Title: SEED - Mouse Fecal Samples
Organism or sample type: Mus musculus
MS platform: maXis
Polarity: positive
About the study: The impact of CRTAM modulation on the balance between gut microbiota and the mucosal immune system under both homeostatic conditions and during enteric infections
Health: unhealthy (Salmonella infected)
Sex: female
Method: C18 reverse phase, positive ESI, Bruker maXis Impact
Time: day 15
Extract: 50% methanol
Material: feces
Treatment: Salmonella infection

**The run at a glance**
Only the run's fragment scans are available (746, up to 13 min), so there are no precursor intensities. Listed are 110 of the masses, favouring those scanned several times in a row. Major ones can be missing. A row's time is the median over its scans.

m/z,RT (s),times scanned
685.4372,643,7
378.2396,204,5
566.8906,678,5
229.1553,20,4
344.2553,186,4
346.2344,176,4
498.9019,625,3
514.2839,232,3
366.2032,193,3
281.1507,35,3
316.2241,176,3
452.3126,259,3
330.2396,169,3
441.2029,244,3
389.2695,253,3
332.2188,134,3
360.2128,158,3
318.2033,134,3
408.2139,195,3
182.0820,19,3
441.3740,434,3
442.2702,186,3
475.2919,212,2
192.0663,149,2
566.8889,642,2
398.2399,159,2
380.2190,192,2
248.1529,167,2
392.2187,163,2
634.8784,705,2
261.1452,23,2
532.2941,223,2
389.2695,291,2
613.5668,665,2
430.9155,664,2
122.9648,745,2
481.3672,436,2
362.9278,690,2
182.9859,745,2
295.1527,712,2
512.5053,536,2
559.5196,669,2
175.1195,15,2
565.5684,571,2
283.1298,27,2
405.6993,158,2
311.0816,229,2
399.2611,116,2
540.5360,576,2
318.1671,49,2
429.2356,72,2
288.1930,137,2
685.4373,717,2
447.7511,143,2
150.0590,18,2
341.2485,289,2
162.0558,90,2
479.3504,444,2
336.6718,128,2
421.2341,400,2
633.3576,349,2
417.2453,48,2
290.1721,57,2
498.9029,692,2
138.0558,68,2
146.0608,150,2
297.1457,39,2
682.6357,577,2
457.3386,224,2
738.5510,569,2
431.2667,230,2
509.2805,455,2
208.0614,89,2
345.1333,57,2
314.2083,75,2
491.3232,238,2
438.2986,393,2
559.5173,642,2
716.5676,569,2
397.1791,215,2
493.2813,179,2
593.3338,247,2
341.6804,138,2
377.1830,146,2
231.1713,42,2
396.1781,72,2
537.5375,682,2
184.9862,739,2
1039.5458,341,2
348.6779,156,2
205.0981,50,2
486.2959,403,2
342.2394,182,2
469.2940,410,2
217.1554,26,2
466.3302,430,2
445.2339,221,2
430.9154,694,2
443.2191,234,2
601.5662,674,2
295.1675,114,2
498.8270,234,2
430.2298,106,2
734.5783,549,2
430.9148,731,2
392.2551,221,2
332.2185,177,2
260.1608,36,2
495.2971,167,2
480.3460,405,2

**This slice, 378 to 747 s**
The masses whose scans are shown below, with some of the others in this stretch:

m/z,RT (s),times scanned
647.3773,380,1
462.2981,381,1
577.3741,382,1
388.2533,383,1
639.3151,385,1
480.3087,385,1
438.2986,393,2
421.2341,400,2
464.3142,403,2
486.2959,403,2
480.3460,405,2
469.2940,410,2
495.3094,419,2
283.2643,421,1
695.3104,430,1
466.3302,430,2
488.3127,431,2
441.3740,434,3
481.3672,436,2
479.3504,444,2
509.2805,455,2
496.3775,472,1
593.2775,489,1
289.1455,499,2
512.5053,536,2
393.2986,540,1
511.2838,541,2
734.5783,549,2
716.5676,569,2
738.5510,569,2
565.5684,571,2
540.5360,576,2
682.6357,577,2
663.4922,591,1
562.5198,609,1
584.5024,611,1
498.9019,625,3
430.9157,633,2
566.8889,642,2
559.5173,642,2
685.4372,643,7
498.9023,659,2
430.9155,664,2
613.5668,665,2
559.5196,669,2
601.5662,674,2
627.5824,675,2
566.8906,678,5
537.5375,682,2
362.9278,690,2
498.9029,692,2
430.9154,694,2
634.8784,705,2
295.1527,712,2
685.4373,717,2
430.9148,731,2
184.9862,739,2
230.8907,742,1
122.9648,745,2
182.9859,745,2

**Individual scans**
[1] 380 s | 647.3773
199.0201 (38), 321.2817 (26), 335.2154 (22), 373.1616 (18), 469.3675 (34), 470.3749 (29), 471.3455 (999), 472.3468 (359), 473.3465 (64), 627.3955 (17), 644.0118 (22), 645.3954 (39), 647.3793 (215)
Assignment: Ion C34H56NaO10+, likely [M+Na]+ of C34H56O10; structure open. Confidence 0.86.
Annotated peaks: 471.3455 C28H48NaO4+; 647.3793 C34H56NaO10+ precursor

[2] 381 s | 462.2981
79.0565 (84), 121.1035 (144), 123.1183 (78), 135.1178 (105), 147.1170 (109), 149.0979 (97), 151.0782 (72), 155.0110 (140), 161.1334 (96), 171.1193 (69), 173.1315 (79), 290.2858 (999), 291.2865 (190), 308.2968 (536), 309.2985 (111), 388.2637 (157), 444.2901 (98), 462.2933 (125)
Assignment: Probably LPE O-18:3, C23H44NO6P, as [M+H]+. Confidence 0.82.
Annotated peaks: 123.1183 C9H15+; 135.1178 C10H15+; 147.1170 C11H15+; 155.0110 C3H8O5P+; 161.1334 C12H17+; 290.2858 C20H36N+; 308.2968 C20H38NO+; 388.2637 C20H39NO4P+ (loss of C3H6O2); 444.2901 C23H43NO5P+ (loss of H2O)

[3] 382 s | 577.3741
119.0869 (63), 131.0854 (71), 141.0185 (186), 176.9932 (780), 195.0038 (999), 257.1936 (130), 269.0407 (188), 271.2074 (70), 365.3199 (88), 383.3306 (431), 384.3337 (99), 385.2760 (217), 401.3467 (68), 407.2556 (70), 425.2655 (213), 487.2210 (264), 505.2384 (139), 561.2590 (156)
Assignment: Tentative composition C33H53O8+. This scan alone may not settle the call. Some main peaks are unassigned, so the spectrum may be mixed.

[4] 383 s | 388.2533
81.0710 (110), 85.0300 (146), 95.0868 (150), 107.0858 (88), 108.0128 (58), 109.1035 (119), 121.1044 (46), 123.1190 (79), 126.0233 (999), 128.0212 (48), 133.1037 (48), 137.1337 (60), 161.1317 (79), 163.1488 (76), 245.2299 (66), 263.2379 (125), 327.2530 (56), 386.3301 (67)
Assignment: Ion C20H38NO4S+, likely [M+H]+ of C20H37NO4S; structure open. Confidence 0.94. Class: Fatty Acyls.
Annotated peaks: 81.0710 C6H9+; 95.0868 C7H11+; 107.0858 C8H11+; 108.0128 C2H6NO2S+; 126.0233 C2H8NO3S+; 137.1337 C10H17+; 163.1488 C12H19+; 245.2299 C15H33S+; 263.2379 C18H31O+; 327.2530 C19H35O4+ (loss of CH3NS)

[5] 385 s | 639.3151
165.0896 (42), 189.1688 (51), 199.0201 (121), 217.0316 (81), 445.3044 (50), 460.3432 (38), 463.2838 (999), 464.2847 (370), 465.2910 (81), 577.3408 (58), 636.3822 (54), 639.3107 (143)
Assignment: Ion C34H48NaO10+, likely [M+Na]+ of C34H48O10; structure open. This scan alone may not settle the call. Confidence 0.92.
Annotated peaks: 165.0896 C8H14NaO2+; 217.0316 C6H10NaO7+; 463.2838 C28H40NaO4+; 639.3107 C34H48NaO10+ precursor

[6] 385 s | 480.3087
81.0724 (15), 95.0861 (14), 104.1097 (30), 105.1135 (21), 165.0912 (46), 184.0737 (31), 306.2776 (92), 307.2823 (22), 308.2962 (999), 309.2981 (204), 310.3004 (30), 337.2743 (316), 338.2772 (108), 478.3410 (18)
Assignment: Ion C23H47NO7P+, likely [M+H]+ of C23H46NO7P; structure open. Confidence 0.87. Class: Glycerophospholipids.
Possible structures for C23H46NO7P [M+H]+ (probability): GP-NAE 18:1, CCCCCCCCC=CCCCCCCCC(=O)NCCOP(=O)(O)OCC(O)CO: 0.49; CCCCCCCCC=CCCCCCCCC(=O)C(CN)OP(=O)(O)OCC(O)CO: 0.03; something else: 0.48
Annotated peaks: 165.0912 C10H13O2+; 308.2962 C20H38NO+; 337.2743 C21H37O3+

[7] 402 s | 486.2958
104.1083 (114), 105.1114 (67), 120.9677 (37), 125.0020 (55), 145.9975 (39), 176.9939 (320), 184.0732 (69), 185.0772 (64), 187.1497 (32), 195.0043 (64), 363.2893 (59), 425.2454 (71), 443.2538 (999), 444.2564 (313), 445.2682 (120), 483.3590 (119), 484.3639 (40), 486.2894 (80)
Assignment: Probably LPE O-18:2, C23H46NO6P, as [M+Na]+. Confidence 0.85.
Annotated peaks: 104.1083 C5H14NO+; 176.9939 C3H7NaO5P+; 195.0043 C3H9NaO6P+; 363.2893 C21H40NaO3+; 425.2454 C21H39NaO5P+ (loss of C2H7NO); 443.2538 C21H41NaO6P+ (loss of C2H5N)

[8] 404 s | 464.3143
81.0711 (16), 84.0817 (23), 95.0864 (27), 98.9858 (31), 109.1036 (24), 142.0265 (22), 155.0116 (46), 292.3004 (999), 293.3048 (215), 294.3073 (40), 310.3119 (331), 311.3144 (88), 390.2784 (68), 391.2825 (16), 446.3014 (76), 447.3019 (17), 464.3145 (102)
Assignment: Appears at about the same time as scan 7, and the two masses fit one molecule, C23H46NO6P, as [M+Na]+ there and [M+H]+ here. LPE O-18:2, C23H46NO6P, [M+H]+ (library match). Belongs to ether lysophosphatidylethanolamine.
Annotated peaks: 155.0116 C3H8O5P+; 292.3004 C20H38N+; 310.3119 C20H40NO+; 390.2784 C20H41NO4P+ (loss of C3H6O2); 464.3145 C23H47NO6P+ precursor

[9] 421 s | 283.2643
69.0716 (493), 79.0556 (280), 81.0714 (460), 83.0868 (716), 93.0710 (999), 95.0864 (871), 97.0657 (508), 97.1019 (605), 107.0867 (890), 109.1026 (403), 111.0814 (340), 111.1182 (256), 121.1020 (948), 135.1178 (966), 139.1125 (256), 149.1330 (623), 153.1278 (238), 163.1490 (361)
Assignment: Ion C18H35O2+, likely [M+H]+ of C18H34O2; structure open. Confidence 0.86. Class: Fatty Acyls.
Annotated peaks: 79.0556 C6H7+; 83.0868 C6H11+; 93.0710 C7H9+; 95.0864 C7H11+; 97.0657 C6H9O+; 97.1019 C7H13+; 107.0867 C8H11+; 109.1026 C8H13+; 111.0814 C7H11O+; 111.1182 C8H15+; 121.1020 C9H13+; 135.1178 C10H15+; 139.1125 C9H15O+; 149.1330 C11H17+; 153.1278 C10H17O+

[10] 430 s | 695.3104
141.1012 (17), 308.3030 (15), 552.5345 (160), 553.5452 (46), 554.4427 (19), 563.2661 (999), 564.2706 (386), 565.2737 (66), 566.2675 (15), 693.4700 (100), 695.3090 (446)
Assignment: [M+H]+ of C39H42N4O8; a weak lead is C=Cc1c(C)c2cc3[nH]c(cc4nc(cc5nc(cc1[nH]2)C(C)=C5CCC(=O)OC1OC(CO)C(O)C1O)C(CCC(=O)O)=C4C)c(C)c3C=C or something close to it. Confidence 0.50.
Possible structures for C39H42N4O8 [M+H]+ (probability): C=Cc1c(C)c2cc3[nH]c(cc4nc(cc5nc(cc1[nH]2)C(C)=C5CCC(=O)OC1OC(CO)C(O)C1O)C(CCC(=O)O)=C4C)c(C)c3C=C: 0.41; C=CC1=C(C)C2=CC3=NC(=CC4=NC(=CC5=NC(=CC1=N2)C(C)=C5CC)C(C)=C4CCC(=O)O)C(CCC(=O)OC1OCC(O)C(O)C1O)=C3C (in silico): 0.03; something else: 0.56

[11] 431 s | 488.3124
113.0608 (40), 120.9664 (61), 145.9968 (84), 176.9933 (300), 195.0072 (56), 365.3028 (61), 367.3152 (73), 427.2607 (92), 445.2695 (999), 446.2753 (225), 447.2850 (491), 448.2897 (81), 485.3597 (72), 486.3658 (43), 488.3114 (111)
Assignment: A weak lead: LPE O-18:1, C23H48NO6P, [M+Na]+. Confidence 0.69.
Annotated peaks: 176.9933 C3H7NaO5P+; 365.3028 C21H42NaO3+; 427.2607 C21H41NaO5P+ (loss of C2H7NO); 445.2695 C21H43NaO6P+ (loss of C2H5N); 447.2850 C21H45NaO6P+ (loss of C2H3N); 488.3114 C23H48NNaO6P+ precursor

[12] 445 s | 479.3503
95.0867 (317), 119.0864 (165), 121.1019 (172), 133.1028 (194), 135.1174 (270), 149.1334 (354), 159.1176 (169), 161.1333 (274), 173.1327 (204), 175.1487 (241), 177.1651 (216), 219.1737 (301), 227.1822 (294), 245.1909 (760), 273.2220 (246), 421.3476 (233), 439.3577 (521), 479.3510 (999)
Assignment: By mass alone: 173.1327 C13H17+, 161.1333 C12H17+, 159.1176 C12H15+, 149.1334 C11H17+, 135.1174 C10H15+, 133.1028 C10H13+, 121.1019 C9H13+, 119.0864 C9H11+, 95.0867 C7H11+. Formula: undetermined. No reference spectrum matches. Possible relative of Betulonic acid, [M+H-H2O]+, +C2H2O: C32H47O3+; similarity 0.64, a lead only.

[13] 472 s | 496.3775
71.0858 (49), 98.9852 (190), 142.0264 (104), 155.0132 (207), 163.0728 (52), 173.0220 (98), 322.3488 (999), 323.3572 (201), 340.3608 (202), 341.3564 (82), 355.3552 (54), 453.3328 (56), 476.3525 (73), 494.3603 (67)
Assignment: Ion C25H55NO6P+, likely [M+H]+ of C25H54NO6P; structure open. Confidence 0.99. Class: Glycerophospholipids.
Annotated peaks: 71.0858 C5H11+; 98.9852 H4O4P+; 142.0264 C2H9NO4P+; 173.0220 C3H10O6P+; 322.3488 C22H44N+; 340.3608 C22H46NO+

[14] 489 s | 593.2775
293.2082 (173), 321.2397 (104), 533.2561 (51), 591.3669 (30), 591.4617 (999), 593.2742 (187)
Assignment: Tentative composition C32H42NaO9+. This scan alone may not settle the call. Some main peaks are unassigned, so the spectrum may be mixed.

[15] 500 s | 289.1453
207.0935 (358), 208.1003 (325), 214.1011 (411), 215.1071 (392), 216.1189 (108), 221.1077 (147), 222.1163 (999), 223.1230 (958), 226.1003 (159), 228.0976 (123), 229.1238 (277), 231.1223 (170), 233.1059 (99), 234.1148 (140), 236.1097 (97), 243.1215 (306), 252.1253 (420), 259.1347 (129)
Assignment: Precursor loses CH2O to 259.1347, C2H4O2 to 229.1238. Formula: undetermined. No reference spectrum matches.

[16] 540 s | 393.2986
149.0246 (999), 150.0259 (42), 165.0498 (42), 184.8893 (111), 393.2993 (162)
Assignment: The ion is C22H42NaO4+. This scan alone may not settle the call.

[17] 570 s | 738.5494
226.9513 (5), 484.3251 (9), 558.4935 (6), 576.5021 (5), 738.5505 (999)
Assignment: Probably HexCer 34:1;O3, C40H77NO9, as [M+Na]+. Confidence 0.84.
Annotated peaks: 484.3251 C24H47NNaO7+; 738.5505 C40H77NNaO9+ precursor

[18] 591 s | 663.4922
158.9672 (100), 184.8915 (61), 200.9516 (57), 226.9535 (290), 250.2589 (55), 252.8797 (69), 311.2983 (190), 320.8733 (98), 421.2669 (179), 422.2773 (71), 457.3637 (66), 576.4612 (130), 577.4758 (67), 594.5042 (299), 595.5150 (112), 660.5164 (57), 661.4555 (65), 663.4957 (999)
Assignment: The ion is C36H68N2NaO7+. This scan alone may not settle the call.

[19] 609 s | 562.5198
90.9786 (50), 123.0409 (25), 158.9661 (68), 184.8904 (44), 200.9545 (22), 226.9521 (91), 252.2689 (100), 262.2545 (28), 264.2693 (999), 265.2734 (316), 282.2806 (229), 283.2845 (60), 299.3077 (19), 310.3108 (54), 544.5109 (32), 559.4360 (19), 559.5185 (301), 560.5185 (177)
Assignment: Fragments are those of a ceramide. Mass fits Cer 18:1;O2/18:2, C36H67NO3, as [M+H]+. Double-bond positions are not determined.
Annotated peaks: 252.2689 C17H34N+; 264.2693 C18H34N+; 282.2806 C18H36NO+; 310.3108 C20H40NO+

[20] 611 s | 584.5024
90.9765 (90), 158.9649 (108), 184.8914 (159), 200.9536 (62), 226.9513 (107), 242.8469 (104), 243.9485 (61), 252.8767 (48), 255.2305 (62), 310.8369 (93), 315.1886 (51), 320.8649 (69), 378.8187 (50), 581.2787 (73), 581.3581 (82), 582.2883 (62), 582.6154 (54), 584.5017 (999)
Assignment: Appears at about the same time as scan 19, and together they fit one molecule, C36H67NO3, as [M+H]+ there and [M+Na]+ here. From this scan alone: Reads as inorganic or metal-containing ion. Confidence 0.65.

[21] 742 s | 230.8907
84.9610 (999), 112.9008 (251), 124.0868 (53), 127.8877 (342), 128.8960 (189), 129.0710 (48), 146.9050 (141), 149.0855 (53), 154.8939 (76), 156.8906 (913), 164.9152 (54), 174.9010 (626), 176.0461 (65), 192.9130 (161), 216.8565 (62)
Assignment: Reads as inorganic or metal-containing ion. Confidence 0.80.

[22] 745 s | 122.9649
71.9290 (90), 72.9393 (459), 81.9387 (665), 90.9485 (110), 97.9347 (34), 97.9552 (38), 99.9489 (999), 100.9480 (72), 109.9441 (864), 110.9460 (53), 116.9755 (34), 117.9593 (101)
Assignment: Reads as inorganic or metal-containing ion. Confidence 0.80.

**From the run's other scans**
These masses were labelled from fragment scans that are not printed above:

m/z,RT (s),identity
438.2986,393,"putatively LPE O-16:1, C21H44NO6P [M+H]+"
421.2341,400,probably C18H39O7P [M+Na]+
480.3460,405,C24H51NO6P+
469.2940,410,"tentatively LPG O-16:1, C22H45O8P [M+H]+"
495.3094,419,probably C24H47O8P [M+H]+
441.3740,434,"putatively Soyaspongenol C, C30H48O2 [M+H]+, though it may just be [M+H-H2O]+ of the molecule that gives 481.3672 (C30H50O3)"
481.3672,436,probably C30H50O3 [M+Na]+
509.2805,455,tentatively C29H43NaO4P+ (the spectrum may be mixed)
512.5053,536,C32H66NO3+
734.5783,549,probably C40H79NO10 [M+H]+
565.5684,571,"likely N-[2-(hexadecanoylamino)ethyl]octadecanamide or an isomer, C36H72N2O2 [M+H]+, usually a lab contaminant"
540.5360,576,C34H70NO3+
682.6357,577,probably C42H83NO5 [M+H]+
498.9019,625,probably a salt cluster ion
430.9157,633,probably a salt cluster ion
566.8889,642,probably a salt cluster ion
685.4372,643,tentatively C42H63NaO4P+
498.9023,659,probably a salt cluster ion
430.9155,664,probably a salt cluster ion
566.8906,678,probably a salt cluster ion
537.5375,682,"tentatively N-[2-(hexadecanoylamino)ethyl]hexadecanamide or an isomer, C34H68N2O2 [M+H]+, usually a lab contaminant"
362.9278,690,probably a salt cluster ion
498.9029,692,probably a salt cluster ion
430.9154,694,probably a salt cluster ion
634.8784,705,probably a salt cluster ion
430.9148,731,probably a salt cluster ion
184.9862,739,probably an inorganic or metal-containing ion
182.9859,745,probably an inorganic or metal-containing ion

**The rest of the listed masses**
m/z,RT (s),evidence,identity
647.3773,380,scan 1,probably C34H56O10 [M+Na]+
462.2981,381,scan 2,"likely LPE O-18:3, C23H44NO6P [M+H]+"
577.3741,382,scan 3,tentatively C33H53O8+ (the spectrum may be mixed)
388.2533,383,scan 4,probably C20H37NO4S [M+H]+
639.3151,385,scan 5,probably C34H48O10 [M+Na]+
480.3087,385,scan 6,probably C23H46NO7P [M+H]+
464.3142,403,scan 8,"putatively LPE O-18:2, C23H46NO6P [M+H]+"
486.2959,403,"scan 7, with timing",probably [M+Na]+ of the molecule that gives 464.3142 (putatively LPE O-18:2)
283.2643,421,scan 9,probably C18H34O2 [M+H]+
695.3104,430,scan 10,"tentatively C=Cc1c(C)c2cc3[nH]c(cc4nc(cc5nc(cc1[nH]2)C(C)=C5CCC(=O)OC1OC(CO)C(O)C1O)C(CCC(=O)O)=C4C)c(C)c3C=C or an isomer, C39H42N4O8 [M+H]+"
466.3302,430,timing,probably [M+H]+ of the molecule that gives 488.3127 (tentatively LPE O-18:1)
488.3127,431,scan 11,"tentatively LPE O-18:1, C23H48NO6P [M+Na]+"
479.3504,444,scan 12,unknown
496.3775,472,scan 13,probably C25H54NO6P [M+H]+
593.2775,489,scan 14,tentatively C32H42NaO9+ (the spectrum may be mixed)
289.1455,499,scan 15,unknown
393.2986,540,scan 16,probably C22H42NaO4+
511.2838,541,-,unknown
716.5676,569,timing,probably [M+H]+ of the molecule that gives 738.5510 (likely HexCer 34:1;O3)
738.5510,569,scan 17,"likely HexCer 34:1;O3, C40H77NO9 [M+Na]+"
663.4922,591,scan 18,probably C36H68N2NaO7+
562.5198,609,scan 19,"Cer 18:1;O2/18:2, C36H67NO3 [M+H]+"
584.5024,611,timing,probably [M+Na]+ of the molecule that gives 562.5198 (Cer 18:1;O2/18:2)
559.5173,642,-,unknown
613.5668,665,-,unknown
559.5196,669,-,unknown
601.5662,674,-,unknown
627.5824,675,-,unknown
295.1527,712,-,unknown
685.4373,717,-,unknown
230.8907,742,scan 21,probably an inorganic or metal-containing ion
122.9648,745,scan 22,probably an inorganic or metal-containing ion

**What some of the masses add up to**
- At 403 s, 2 masses probably come from one molecule, putatively LPE O-18:2 (C23H46NO6P): 464.3142 [M+H]+ and 486.2959 [M+Na]+.
- At 431 s, 2 masses probably come from one molecule, tentatively LPE O-18:1 (C23H48NO6P): 488.3127 [M+Na]+ and 466.3302 [M+H]+.
- At 569 s, 2 masses probably come from one molecule, likely HexCer 34:1;O3 (C40H77NO9): 738.5510 [M+Na]+ and 716.5676 [M+H]+.
- At 609 s, 2 masses probably come from one molecule, Cer 18:1;O2/18:2 (C36H67NO3): 562.5198 [M+H]+ and 584.5024 [M+Na]+.